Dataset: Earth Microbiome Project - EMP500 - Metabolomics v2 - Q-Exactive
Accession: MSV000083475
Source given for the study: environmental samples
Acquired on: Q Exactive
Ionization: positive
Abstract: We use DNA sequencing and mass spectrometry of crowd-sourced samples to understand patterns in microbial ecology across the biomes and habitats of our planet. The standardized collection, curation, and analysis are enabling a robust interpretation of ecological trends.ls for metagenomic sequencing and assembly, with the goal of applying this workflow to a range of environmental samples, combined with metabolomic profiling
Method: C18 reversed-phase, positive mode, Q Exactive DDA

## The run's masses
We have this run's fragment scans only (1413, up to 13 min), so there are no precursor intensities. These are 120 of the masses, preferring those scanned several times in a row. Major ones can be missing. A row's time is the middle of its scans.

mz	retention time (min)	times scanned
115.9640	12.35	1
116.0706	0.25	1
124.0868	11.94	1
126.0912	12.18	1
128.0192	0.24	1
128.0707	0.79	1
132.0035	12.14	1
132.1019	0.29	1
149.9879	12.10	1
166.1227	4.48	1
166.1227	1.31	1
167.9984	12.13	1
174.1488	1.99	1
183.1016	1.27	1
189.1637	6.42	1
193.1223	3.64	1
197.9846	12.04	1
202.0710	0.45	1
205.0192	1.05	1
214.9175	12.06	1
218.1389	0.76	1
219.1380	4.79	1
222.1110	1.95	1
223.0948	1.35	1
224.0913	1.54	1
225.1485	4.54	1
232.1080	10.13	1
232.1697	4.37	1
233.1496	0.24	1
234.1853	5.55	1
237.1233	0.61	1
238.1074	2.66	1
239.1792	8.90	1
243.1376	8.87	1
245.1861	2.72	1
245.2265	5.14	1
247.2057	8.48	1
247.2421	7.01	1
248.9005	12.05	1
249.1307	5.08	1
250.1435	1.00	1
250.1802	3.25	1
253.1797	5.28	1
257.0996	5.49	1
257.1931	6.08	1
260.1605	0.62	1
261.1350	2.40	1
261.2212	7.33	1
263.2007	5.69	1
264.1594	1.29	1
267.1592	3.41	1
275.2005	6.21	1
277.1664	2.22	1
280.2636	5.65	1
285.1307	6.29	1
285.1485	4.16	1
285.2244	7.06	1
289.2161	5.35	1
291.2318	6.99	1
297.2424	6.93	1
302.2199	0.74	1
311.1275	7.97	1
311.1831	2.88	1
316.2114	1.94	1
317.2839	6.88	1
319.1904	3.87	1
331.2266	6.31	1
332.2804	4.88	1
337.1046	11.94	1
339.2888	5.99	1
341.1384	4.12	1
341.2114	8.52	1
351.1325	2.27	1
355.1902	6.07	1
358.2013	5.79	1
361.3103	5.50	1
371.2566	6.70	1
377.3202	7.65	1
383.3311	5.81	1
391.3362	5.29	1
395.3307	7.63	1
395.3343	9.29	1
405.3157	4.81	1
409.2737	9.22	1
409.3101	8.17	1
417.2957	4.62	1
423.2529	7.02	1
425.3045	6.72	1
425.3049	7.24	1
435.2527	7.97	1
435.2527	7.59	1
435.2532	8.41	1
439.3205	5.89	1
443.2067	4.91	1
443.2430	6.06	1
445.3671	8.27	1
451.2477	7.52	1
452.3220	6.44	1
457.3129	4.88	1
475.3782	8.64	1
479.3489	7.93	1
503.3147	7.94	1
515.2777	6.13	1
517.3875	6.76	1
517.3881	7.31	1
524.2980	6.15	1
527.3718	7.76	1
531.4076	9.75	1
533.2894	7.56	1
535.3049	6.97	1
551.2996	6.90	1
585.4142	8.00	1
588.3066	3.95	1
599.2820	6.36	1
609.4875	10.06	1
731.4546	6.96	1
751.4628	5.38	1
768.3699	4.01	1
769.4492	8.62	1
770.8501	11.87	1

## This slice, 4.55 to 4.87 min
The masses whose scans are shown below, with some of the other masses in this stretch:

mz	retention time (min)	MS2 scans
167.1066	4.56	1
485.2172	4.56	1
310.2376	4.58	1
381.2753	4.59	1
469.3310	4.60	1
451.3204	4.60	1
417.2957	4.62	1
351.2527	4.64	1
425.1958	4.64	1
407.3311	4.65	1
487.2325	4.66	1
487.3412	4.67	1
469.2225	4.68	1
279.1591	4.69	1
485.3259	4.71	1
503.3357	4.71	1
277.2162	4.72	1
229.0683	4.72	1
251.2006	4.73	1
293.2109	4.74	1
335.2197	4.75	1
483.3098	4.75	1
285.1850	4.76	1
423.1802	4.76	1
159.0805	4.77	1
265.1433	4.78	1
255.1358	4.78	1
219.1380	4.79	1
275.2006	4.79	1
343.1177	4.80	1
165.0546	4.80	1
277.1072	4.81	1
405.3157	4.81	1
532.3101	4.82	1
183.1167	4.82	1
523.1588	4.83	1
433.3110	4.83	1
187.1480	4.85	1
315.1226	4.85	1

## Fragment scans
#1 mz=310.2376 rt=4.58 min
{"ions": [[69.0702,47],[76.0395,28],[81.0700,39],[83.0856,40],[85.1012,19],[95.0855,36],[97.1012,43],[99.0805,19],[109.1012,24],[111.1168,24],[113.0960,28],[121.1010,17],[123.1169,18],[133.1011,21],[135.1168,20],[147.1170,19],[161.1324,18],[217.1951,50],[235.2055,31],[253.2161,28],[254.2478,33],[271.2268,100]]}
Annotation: Ion formula C18H32NO3+; adduct and structure open. Estimated probability 1.00. Class: Carboxylic acids and derivatives.
Peak assignments: 271.2268 C16H31O3+ (loss of C2HN); 254.2478 C16H32NO+ (loss of C2O2); 253.2161 C16H29O2+ (loss of C2H3NO); 235.2055 C16H27O+ (loss of C2H5NO2); 217.1951 C16H25+ (loss of C2H7NO3); 161.1324 C12H17+; 123.1169 C9H15+; 113.0960 C7H13O+; 111.1168 C8H15+; 109.1012 C8H13+; 99.0805 C6H11O+; 97.1012 C7H13+; 95.0855 C7H11+; 85.1012 C6H13+; 83.0856 C6H11+; 81.0700 C6H9+; 76.0395 C2H6NO2+; 69.0702 C5H9+

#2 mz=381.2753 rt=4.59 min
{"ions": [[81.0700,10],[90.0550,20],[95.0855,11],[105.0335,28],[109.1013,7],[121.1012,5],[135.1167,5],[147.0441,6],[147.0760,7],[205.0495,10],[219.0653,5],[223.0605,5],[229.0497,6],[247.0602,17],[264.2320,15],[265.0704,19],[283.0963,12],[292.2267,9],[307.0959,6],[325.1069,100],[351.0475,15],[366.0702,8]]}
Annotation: Fragments with one fitting formula: 147.0760 C5H11N2O3+, 109.1013 C8H13+, 95.0855 C7H11+, 90.0550 C3H8NO2+, 81.0700 C6H9+. No confident formula. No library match.

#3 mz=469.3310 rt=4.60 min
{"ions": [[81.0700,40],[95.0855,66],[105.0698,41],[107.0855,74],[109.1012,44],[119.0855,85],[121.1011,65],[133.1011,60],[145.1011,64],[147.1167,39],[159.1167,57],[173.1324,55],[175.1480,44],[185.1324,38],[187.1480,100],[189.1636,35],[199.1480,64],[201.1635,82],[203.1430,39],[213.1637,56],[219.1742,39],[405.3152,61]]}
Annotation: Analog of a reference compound (C=C(C)C1CCC2(C(=O)O)CCC3(C)C(CCC4C5(C)CCC(=O)C(C)(C)C5C(O)CC43C)C12); mass difference -2.0157, -H2. So [M+H]+ of C30H44O4. Likely change: two fewer hydrogens (one more ring or double bond). The scaffold is a hypothesis.
Peak assignments: 405.3152 C29H41O+ (loss of CH2O2 + H2O); 219.1742 C15H23O+; 213.1637 C16H21+; 203.1430 C14H19O+; 201.1635 C15H21+; 199.1480 C15H19+; 189.1636 C14H21+; 187.1480 C14H19+; 185.1324 C14H17+; 175.1480 C13H19+; 173.1324 C13H17+; 119.0855 C9H11+; 109.1012 C8H13+; 107.0855 C8H11+; 105.0698 C8H9+; 95.0855 C7H11+; 81.0700 C6H9+

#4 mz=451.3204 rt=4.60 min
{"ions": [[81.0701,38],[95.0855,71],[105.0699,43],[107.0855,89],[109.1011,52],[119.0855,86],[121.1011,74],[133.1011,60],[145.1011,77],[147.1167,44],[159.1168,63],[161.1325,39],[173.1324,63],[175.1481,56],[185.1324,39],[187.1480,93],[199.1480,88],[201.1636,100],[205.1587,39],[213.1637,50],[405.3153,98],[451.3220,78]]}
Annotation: Ion formula C30H43O3+; adduct and structure open. Estimated probability 1.00. Class: Prenol lipids.
Peak assignments: 451.3220 C30H43O3+ precursor; 405.3153 C29H41O+ (loss of CH2O2); 213.1637 C16H21+; 205.1587 C14H21O+; 201.1636 C15H21+; 199.1480 C15H19+; 187.1480 C14H19+; 185.1324 C14H17+; 175.1481 C13H19+; 173.1324 C13H17+; 161.1325 C12H17+; 119.0855 C9H11+; 109.1011 C8H13+; 107.0855 C8H11+; 105.0699 C8H9+; 95.0855 C7H11+; 81.0701 C6H9+

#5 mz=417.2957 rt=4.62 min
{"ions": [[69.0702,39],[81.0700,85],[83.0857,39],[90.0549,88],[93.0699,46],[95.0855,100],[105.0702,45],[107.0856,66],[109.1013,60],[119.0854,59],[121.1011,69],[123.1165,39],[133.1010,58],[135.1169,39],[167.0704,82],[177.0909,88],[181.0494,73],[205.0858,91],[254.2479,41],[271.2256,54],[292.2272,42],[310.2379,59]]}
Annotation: Formula candidates: C21H41N2O6+ 0.68. The first would be C21H40N2O6 as [M+H]+. Assuming C21H41N2O6+: assigned ions: 310.2379 C18H32NO3+, 292.2272 C18H30NO2+, 254.2479 C16H32NO+, 205.0858 C12H13O3+, 181.0494 C9H9O4+, 177.0909 C11H13O2+, 167.0704 C9H11O3+, 123.1165 C9H15+, 119.0854 C9H11+, 109.1013 C8H13+, 107.0856 C8H11+, 105.0702 C8H9+, 95.0855 C7H11+, 93.0699 C7H9+, 90.0549 C3H8NO2+, 83.0857 C6H11+, 81.0700 C6H9+, 69.0702 C5H9+. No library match.

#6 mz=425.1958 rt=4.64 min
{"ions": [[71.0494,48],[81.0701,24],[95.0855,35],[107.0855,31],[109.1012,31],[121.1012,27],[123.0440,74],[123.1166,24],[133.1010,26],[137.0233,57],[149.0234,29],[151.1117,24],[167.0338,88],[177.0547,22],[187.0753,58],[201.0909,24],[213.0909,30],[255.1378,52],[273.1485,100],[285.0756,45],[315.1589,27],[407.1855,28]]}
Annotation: Ion formula C25H29O6+; adduct and structure open. Estimated probability 0.99. Class: Linear 1,3-diarylpropanoids.
Peak assignments: 407.1855 C25H27O5+ (loss of H2O); 315.1589 C19H23O4+; 285.0756 C16H13O5+; 273.1485 C17H21O3+; 255.1378 C17H19O2+; 213.0909 C14H13O2+; 201.0909 C13H13O2+; 187.0753 C12H11O2+; 177.0547 C10H9O3+; 167.0338 C8H7O4+; 151.1117 C10H15O+; 149.0234 C8H5O3+; 137.0233 C7H5O3+; 123.1166 C9H15+; 123.0440 C7H7O2+; 109.1012 C8H13+; 107.0855 C8H11+; 95.0855 C7H11+; 81.0701 C6H9+; 71.0494 C4H7O+

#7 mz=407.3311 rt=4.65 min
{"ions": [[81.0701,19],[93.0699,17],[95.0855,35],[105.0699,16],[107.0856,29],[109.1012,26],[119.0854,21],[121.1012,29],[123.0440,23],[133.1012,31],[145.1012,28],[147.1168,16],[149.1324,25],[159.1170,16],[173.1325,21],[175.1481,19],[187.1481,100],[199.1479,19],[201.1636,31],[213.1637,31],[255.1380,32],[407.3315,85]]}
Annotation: Ion formula C29H43O+; adduct and structure open. Estimated probability 0.95.
Peak assignments: 407.3315 C29H43O+ precursor; 213.1637 C16H21+; 201.1636 C15H21+; 199.1479 C15H19+; 187.1481 C14H19+; 175.1481 C13H19+; 173.1325 C13H17+; 149.1324 C11H17+; 119.0854 C9H11+; 109.1012 C8H13+; 107.0856 C8H11+; 105.0699 C8H9+; 95.0855 C7H11+; 93.0699 C7H9+; 81.0701 C6H9+

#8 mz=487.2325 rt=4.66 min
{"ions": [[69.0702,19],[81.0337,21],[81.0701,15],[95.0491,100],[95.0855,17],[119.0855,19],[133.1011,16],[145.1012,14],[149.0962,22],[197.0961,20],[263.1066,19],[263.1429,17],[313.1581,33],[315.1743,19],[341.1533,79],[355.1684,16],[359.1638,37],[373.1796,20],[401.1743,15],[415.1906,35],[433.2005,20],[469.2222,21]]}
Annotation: Ion formula C27H35O8+; adduct and structure open. Estimated probability 1.00.
Peak assignments: 469.2222 C27H33O7+ (loss of H2O); 433.2005 C27H29O5+ (loss of 3 H2O); 415.1906 C27H27O4+; 401.1743 C26H25O4+; 373.1796 C25H25O3+; 359.1638 C24H23O3+; 355.1684 C25H23O2+; 341.1533 C24H21O2+; 263.1429 C19H19O+; 263.1066 C18H15O2+; 197.0961 C14H13O+; 149.0962 C10H13O+; 119.0855 C9H11+; 95.0855 C7H11+; 95.0491 C6H7O+; 81.0701 C6H9+; 81.0337 C5H5O+; 69.0702 C5H9+

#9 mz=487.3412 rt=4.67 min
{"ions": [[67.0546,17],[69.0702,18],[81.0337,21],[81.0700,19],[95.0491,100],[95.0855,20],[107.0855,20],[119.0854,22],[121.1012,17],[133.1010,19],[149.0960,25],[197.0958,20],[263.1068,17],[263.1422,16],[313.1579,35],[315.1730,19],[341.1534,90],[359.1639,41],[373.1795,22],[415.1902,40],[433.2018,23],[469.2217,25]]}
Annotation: Tentative composition C30H47O5+. Estimated probability 0.88.
Peak assignments: 263.1422 C19H19O+; 263.1068 C18H15O2+; 197.0958 C14H13O+; 149.0960 C10H13O+; 119.0854 C9H11+; 107.0855 C8H11+; 95.0855 C7H11+; 95.0491 C6H7O+; 81.0700 C6H9+; 81.0337 C5H5O+; 69.0702 C5H9+; 67.0546 C5H7+

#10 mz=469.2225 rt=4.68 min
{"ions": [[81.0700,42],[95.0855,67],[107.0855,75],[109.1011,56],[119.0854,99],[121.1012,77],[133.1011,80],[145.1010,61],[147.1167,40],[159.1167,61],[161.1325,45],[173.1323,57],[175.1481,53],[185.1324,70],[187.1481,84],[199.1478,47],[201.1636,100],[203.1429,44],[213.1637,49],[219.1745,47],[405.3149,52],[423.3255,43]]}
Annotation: Formula candidates: C27H33O7+ 0.71. Assuming C27H33O7+: peaks explained: 219.1745 C15H23O+, 213.1637 C16H21+, 203.1429 C14H19O+, 201.1636 C15H21+, 199.1478 C15H19+, 187.1481 C14H19+, 185.1324 C14H17+, 175.1481 C13H19+, 173.1323 C13H17+, 161.1325 C12H17+, 119.0854 C9H11+, 109.1011 C8H13+, 107.0855 C8H11+, 95.0855 C7H11+, 81.0700 C6H9+. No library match.

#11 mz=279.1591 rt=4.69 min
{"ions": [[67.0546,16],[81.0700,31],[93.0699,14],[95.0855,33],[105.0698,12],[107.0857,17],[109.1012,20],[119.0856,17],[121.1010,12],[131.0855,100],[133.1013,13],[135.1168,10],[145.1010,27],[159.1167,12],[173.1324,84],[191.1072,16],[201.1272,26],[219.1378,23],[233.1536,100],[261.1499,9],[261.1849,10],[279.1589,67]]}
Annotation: C16H23O4+; most likely C16H22O4 as [M+H]+. No structure assigned. Estimated probability 0.84.
Peak assignments: 279.1589 C16H23O4+ precursor; 233.1536 C15H21O2+ (loss of CH2O2); 219.1378 C14H19O2+ (loss of C2H4O2); 201.1272 C14H17O+ (loss of C2H6O3); 191.1072 C12H15O2+ (loss of C4H8O2); 173.1324 C13H17+; 131.0855 C10H11+; 119.0856 C9H11+; 109.1012 C8H13+; 107.0857 C8H11+; 105.0698 C8H9+; 95.0855 C7H11+; 93.0699 C7H9+; 81.0700 C6H9+; 67.0546 C5H7+

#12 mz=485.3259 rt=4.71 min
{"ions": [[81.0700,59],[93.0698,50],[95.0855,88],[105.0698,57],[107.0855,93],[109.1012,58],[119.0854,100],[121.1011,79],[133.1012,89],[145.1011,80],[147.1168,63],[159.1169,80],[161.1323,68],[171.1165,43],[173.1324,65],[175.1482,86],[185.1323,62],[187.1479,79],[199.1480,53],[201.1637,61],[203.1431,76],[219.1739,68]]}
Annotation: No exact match. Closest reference: Asiatic Acid, CC1CCC2(C(=O)O)CCC3(C)C(=CCC4C5(C)CC(O)C(O)C(C)(CO)C5CCC43C)C2C1C ([M+H-H2O]+ 471.3469), shifted by +13.9793 (+O -H2). That gives C30H45O5+. Likely change: CH2 oxidized to a carbonyl. The scaffold is a hypothesis.
Peak assignments: 219.1739 C15H23O+; 203.1431 C14H19O+; 201.1637 C15H21+; 199.1480 C15H19+; 187.1479 C14H19+; 175.1482 C13H19+; 173.1324 C13H17+; 171.1165 C13H15+; 161.1323 C12H17+; 119.0854 C9H11+; 109.1012 C8H13+; 107.0855 C8H11+; 105.0698 C8H9+; 95.0855 C7H11+; 93.0698 C7H9+; 81.0700 C6H9+

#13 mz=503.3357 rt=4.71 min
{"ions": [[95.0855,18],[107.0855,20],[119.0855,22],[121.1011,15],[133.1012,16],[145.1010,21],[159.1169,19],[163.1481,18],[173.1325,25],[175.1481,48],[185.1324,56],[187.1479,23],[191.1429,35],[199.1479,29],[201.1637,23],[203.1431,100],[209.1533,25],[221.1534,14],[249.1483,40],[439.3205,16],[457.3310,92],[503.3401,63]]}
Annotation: Level 3: related to the [M+H-H2O]+ ion of Arjungenin, CC1(C)CCC2(C(=O)O)CCC3(C)C(=CCC4C5(C)CC(O)C(O)C(C)(CO)C5CCC43C)C2C1O, with +O (+15.9949 Da). Ion formula C30H47O6+. The formula is firmer than the structure.
Peak assignments: 503.3401 C30H47O6+ precursor; 457.3310 C29H45O4+ (loss of CH2O2); 439.3205 C29H43O3+ (loss of CH2O2 + H2O); 221.1534 C14H21O2+; 203.1431 C14H19O+; 201.1637 C15H21+; 199.1479 C15H19+; 191.1429 C13H19O+; 187.1479 C14H19+; 185.1324 C14H17+; 175.1481 C13H19+; 173.1325 C13H17+; 163.1481 C12H19+; 119.0855 C9H11+; 95.0855 C7H11+

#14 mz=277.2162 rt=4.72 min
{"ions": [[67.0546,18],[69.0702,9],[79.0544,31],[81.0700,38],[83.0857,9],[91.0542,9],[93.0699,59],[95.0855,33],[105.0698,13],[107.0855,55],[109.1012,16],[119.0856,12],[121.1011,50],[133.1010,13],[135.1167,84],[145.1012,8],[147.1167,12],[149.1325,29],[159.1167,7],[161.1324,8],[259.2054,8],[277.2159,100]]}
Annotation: Ion formula C18H29O2+; adduct and structure open. Estimated probability 1.00.
Peak assignments: 277.2159 C18H29O2+ precursor; 259.2054 C18H27O+ (loss of H2O); 161.1324 C12H17+; 149.1325 C11H17+; 119.0856 C9H11+; 109.1012 C8H13+; 107.0855 C8H11+; 105.0698 C8H9+; 95.0855 C7H11+; 93.0699 C7H9+; 91.0542 C7H7+; 83.0857 C6H11+; 81.0700 C6H9+; 79.0544 C6H7+; 69.0702 C5H9+; 67.0546 C5H7+

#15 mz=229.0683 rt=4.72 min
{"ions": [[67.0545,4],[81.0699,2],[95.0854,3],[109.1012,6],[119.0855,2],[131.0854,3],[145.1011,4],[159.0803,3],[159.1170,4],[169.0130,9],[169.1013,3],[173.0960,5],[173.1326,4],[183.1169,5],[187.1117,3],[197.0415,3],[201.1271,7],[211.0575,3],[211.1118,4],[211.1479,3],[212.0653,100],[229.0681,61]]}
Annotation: C14H13OS+; most likely C14H12OS as [M+H]+. No structure assigned. Estimated probability 0.73.
Chance of each structure for C14H12OS [M+H]+: 0.16 2,8-dimethyldibenzothiophene 5-oxide, Cc1ccc2c(c1)-c1cc(C)ccc1S2=O; 0.05 2-methyl-9H-thioxanthene 10-oxide, Cc1ccc2c(c1)Cc1ccccc1S2=O; 0.03 2-methylsulfinyl-9H-fluorene, CS(=O)c1ccc2c(c1)Cc1ccccc1-2; 0.03 3,7-dimethyldibenzothiophene 5-oxide, Cc1ccc2c(c1)S(=O)c1cc(C)ccc1-2; 0.73 other
Peak assignments: 229.0681 C14H13OS+ precursor; 212.0653 C14H12S+•; 67.0545 C5H7+

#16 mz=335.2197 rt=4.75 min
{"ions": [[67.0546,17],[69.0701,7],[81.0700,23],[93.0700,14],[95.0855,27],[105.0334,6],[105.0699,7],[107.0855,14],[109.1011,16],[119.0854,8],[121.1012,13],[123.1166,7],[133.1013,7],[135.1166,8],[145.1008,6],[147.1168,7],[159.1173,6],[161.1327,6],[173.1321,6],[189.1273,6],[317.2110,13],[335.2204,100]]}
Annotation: C18H32NaO4+; most likely C18H32O4 as [M+Na]+. No structure assigned. Estimated probability 0.73.
Peak assignments: 335.2204 C18H32NaO4+ precursor; 173.1321 C13H17+; 161.1327 C12H17+; 123.1166 C9H15+; 119.0854 C9H11+; 109.1011 C8H13+; 107.0855 C8H11+; 105.0699 C8H9+; 105.0334 C7H5O+; 95.0855 C7H11+; 93.0700 C7H9+; 81.0700 C6H9+; 69.0701 C5H9+; 67.0546 C5H7+

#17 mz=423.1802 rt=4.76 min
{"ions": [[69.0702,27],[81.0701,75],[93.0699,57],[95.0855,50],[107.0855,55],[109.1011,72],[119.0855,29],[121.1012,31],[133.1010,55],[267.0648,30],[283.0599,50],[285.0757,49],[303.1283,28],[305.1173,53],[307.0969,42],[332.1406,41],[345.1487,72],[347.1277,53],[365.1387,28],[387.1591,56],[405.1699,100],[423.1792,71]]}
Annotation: Ion formula C25H27O6+; adduct and structure open. Estimated probability 0.97.
Peak assignments: 423.1792 C25H27O6+ precursor; 405.1699 C25H25O5+ (loss of H2O); 387.1591 C25H23O4+ (loss of 2 H2O); 365.1387 C22H21O5+ (loss of C3H6O); 347.1277 C22H19O4+ (loss of C3H8O2); 345.1487 C23H21O3+ (loss of C2H6O3); 332.1406 C22H20O3+•; 307.0969 C19H15O4+; 305.1173 C20H17O3+; 285.0757 C16H13O5+; 283.0599 C16H11O5+; 267.0648 C16H11O4+; 119.0855 C9H11+; 109.1011 C8H13+; 107.0855 C8H11+; 95.0855 C7H11+; 93.0699 C7H9+; 81.0701 C6H9+; 69.0702 C5H9+

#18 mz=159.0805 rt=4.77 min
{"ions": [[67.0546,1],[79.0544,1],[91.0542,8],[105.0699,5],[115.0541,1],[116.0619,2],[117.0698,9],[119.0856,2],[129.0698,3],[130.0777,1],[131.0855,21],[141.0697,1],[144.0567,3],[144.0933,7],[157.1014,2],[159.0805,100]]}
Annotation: Ion formula C11H11O+; adduct and structure open. Estimated probability 0.99.
Peak assignments: 159.0805 C11H11O+ precursor; 144.0567 C10H8O+•; 131.0855 C10H11+ (loss of CO); 129.0698 C10H9+ (loss of CH2O); 117.0698 C9H9+ (loss of C2H2O); 116.0619 C9H8+•; 115.0541 C9H7+ (loss of C2H4O); 105.0699 C8H9+ (loss of C3H2O); 91.0542 C7H7+ (loss of C4H4O)

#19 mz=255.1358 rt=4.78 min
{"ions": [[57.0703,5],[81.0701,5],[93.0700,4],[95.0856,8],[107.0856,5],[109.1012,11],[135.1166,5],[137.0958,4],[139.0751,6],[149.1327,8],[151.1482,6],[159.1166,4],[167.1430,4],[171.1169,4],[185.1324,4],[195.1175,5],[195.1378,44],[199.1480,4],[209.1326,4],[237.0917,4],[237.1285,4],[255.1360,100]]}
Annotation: Fragments with one fitting formula: 171.1169 C13H15+, 167.1430 C11H19O+, 151.1482 C11H19+, 149.1327 C11H17+, 137.0958 C9H13O+, 109.1012 C8H13+, 107.0856 C8H11+, 95.0856 C7H11+, 93.0700 C7H9+, 81.0701 C6H9+, 57.0703 C4H9+. No confident formula. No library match.

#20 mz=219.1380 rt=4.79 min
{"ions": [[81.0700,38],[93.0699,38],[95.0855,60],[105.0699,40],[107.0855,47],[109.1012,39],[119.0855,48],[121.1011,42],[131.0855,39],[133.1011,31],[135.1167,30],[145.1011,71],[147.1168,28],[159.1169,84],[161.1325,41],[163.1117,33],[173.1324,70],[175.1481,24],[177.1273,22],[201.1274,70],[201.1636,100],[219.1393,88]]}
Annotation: Ion formula C14H19O2+; adduct and structure open. Estimated probability 0.99.
Peak assignments: 219.1393 C14H19O2+ precursor; 201.1274 C14H17O+ (loss of H2O); 177.1273 C12H17O+ (loss of C2H2O); 175.1481 C13H19+ (loss of CO2); 173.1324 C13H17+ (loss of CH2O2); 163.1117 C11H15O+ (loss of C3H4O); 161.1325 C12H17+ (loss of C2H2O2); 131.0855 C10H11+ (loss of C4H8O2); 119.0855 C9H11+; 109.1012 C8H13+; 107.0855 C8H11+; 105.0699 C8H9+; 95.0855 C7H11+; 93.0699 C7H9+; 81.0700 C6H9+

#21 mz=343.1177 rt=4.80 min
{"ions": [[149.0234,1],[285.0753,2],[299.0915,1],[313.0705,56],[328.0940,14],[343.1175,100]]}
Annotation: 6-Demethoxytangeretin, COc1ccc(-c2cc(=O)c3c(OC)cc(OC)c(OC)c3o2)cc1 or a close isomer (C19H18O6, [M+H]+). Estimated probability 0.92. Class: Flavonoids.
Chance of each structure for C19H18O6 [M+H]+: 0.25 6-Demethoxytangeretin, COc1ccc(-c2cc(=O)c3c(OC)cc(OC)c(OC)c3o2)cc1; 0.08 Scutellarein tetramethyl ether, COc1ccc(-c2cc(=O)c3c(OC)c(OC)c(OC)cc3o2)cc1; 0.67 other
Peak assignments: 343.1175 C19H19O6+ precursor; 328.0940 C18H16O6+•; 313.0705 C17H13O6+ (loss of C2H6)

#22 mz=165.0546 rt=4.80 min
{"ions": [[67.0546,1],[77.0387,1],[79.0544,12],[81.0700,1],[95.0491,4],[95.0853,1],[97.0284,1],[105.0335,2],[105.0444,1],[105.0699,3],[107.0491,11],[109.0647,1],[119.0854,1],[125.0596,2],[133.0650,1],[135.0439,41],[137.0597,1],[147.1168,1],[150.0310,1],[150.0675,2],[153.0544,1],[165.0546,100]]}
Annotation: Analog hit: 3,4-dihydroxyphenylglycol | OCC(O)c1ccc(O)c(O)c1 | [M+H-H2O]+ | delta +12.0000 | +C. That gives C9H9O3+. Treat the relationship as a lead only.
Peak assignments: 137.0597 C8H9O2+ (loss of CO); 135.0439 C8H7O2+ (loss of CH2O); 109.0647 C7H9O+ (loss of C2O2); 107.0491 C7H7O+ (loss of C2H2O2); 105.0335 C7H5O+ (loss of C2H4O2); 95.0491 C6H7O+ (loss of C3H2O2); 81.0700 C6H9+ (loss of C3O3); 79.0544 C6H7+ (loss of C3H2O3)

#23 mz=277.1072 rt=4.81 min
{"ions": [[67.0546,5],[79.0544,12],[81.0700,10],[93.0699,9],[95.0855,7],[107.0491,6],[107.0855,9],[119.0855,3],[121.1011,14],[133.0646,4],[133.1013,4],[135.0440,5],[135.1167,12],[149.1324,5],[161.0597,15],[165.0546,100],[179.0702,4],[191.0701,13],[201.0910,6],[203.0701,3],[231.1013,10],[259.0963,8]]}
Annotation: Ion formula C15H17O5+; adduct and structure open. Estimated probability 0.99.
Chance of each structure for C15H16O5 [M+H]+: 0.08 COc1cc2c(cc1CCC1CC=CC(=O)O1)OCO2 (in silico); 0.05 COc1cc(CCC=CC=CC(=O)O)cc2c1OCO2 (in silico); 0.03 COc1cc(C2C=CCCC2C(=O)O)cc2c1OCO2; 0.03 COc1cc(CCC2CC=CC(=O)O2)cc2c1OCO2 (in silico); 0.81 other
Peak assignments: 259.0963 C15H15O4+ (loss of H2O); 231.1013 C14H15O3+ (loss of CH2O2); 201.0910 C13H13O2+ (loss of C2H4O3); 191.0701 C11H11O3+ (loss of C4H6O2); 165.0546 C9H9O3+; 161.0597 C10H9O2+; 135.0440 C8H7O2+; 133.0646 C9H9O+; 107.0855 C8H11+; 107.0491 C7H7O+; 95.0855 C7H11+; 93.0699 C7H9+; 81.0700 C6H9+; 79.0544 C6H7+; 67.0546 C5H7+

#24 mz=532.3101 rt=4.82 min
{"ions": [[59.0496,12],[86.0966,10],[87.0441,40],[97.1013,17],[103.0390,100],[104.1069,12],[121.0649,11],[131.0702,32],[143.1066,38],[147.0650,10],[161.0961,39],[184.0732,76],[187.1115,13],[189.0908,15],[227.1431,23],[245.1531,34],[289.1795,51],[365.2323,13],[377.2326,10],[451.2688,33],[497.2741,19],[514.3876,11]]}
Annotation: Losses from the precursor: H2O + NH3 to 497.2741. Fragments with one fitting formula: 147.0650 C6H11O4+, 143.1066 C8H15O2+, 131.0702 C6H11O3+, 121.0649 C8H9O+, 104.1069 C5H14NO+, 103.0390 C4H7O3+, 97.1013 C7H13+, 87.0441 C4H7O2+, 86.0966 C5H12N+, 59.0496 C3H7O+. No confident formula. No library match.

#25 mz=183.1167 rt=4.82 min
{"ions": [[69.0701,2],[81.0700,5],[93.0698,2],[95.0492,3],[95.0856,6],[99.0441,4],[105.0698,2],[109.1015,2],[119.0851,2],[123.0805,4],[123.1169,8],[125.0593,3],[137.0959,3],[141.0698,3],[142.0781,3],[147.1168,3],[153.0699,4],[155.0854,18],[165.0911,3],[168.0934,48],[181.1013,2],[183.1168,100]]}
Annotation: Tentative composition C14H15+. Estimated probability 0.81.
Peak assignments: 183.1168 C14H15+ precursor; 168.0934 C13H12+•; 155.0854 C12H11+ (loss of C2H4); 153.0699 C12H9+ (loss of C2H6); 141.0698 C11H9+ (loss of C3H6); 119.0851 C9H11+ (loss of C5H4); 105.0698 C8H9+ (loss of C6H6); 95.0856 C7H11+ (loss of C7H4); 93.0698 C7H9+ (loss of C7H6); 81.0700 C6H9+; 69.0701 C5H9+

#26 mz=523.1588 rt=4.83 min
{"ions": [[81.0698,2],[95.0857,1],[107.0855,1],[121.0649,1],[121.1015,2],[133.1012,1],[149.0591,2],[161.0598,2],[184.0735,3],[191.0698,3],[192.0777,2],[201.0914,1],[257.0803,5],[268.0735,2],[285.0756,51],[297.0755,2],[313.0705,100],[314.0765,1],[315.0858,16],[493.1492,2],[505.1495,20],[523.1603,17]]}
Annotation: C28H27O10+; most likely C28H26O10 as [M+H]+. No structure assigned. Estimated probability 0.97. Class: Isoflavonoids.
Peak assignments: 523.1603 C28H27O10+ precursor; 505.1495 C28H25O9+ (loss of H2O); 315.0858 C17H15O6+; 313.0705 C17H13O6+; 285.0756 C16H13O5+; 257.0803 C15H13O4+

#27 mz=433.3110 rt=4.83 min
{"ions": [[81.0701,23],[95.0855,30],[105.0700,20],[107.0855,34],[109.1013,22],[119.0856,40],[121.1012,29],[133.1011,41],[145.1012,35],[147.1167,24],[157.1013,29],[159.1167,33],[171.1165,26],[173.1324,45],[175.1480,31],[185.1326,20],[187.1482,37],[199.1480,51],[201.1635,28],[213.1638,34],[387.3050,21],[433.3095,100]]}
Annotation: Ion formula C30H41O2+; adduct and structure open. Estimated probability 1.00.
Peak assignments: 433.3095 C30H41O2+ precursor; 387.3050 C29H39+ (loss of CH2O2); 213.1638 C16H21+; 201.1635 C15H21+; 199.1480 C15H19+; 187.1482 C14H19+; 185.1326 C14H17+; 175.1480 C13H19+; 173.1324 C13H17+; 171.1165 C13H15+; 157.1013 C12H13+; 119.0856 C9H11+; 109.1013 C8H13+; 107.0855 C8H11+; 105.0700 C8H9+; 95.0855 C7H11+; 81.0701 C6H9+

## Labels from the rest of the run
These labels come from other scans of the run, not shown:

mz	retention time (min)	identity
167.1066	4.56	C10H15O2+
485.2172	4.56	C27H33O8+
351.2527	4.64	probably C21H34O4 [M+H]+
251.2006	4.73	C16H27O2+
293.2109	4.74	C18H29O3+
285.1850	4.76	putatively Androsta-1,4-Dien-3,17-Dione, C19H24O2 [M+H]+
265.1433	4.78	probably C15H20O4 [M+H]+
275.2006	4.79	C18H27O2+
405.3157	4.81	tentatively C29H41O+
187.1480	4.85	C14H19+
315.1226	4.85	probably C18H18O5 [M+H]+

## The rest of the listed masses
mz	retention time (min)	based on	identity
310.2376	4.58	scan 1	C18H32NO3+
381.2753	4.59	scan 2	no label
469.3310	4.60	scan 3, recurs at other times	probably C30H44O4 [M+H]+ (perhaps background, or a peak's tail)
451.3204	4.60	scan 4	C30H43O3+
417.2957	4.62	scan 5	no label
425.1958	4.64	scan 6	C25H29O6+
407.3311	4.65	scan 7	C29H43O+
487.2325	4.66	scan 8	C27H35O8+
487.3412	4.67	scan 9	tentatively C30H47O5+
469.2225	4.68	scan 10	no label
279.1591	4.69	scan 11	probably C16H22O4 [M+H]+
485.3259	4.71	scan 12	C30H45O5+
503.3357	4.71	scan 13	C30H47O6+
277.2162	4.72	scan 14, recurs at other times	C18H29O2+ (perhaps background, or a peak's tail)
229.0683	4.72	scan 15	probably C14H12OS [M+H]+
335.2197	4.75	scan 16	probably C18H32O4 [M+Na]+
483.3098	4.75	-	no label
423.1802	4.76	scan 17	C25H27O6+
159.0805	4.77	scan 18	C11H11O+
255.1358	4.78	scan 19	no label
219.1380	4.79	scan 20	C14H19O2+
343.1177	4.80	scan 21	6-Demethoxytangeretin or an isomer, C19H18O6 [M+H]+
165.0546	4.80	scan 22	C9H9O3+
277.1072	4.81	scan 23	C15H17O5+
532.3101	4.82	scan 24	no label
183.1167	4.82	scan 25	tentatively C14H15+
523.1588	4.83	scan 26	probably C28H26O10 [M+H]+
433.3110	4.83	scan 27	C30H41O2+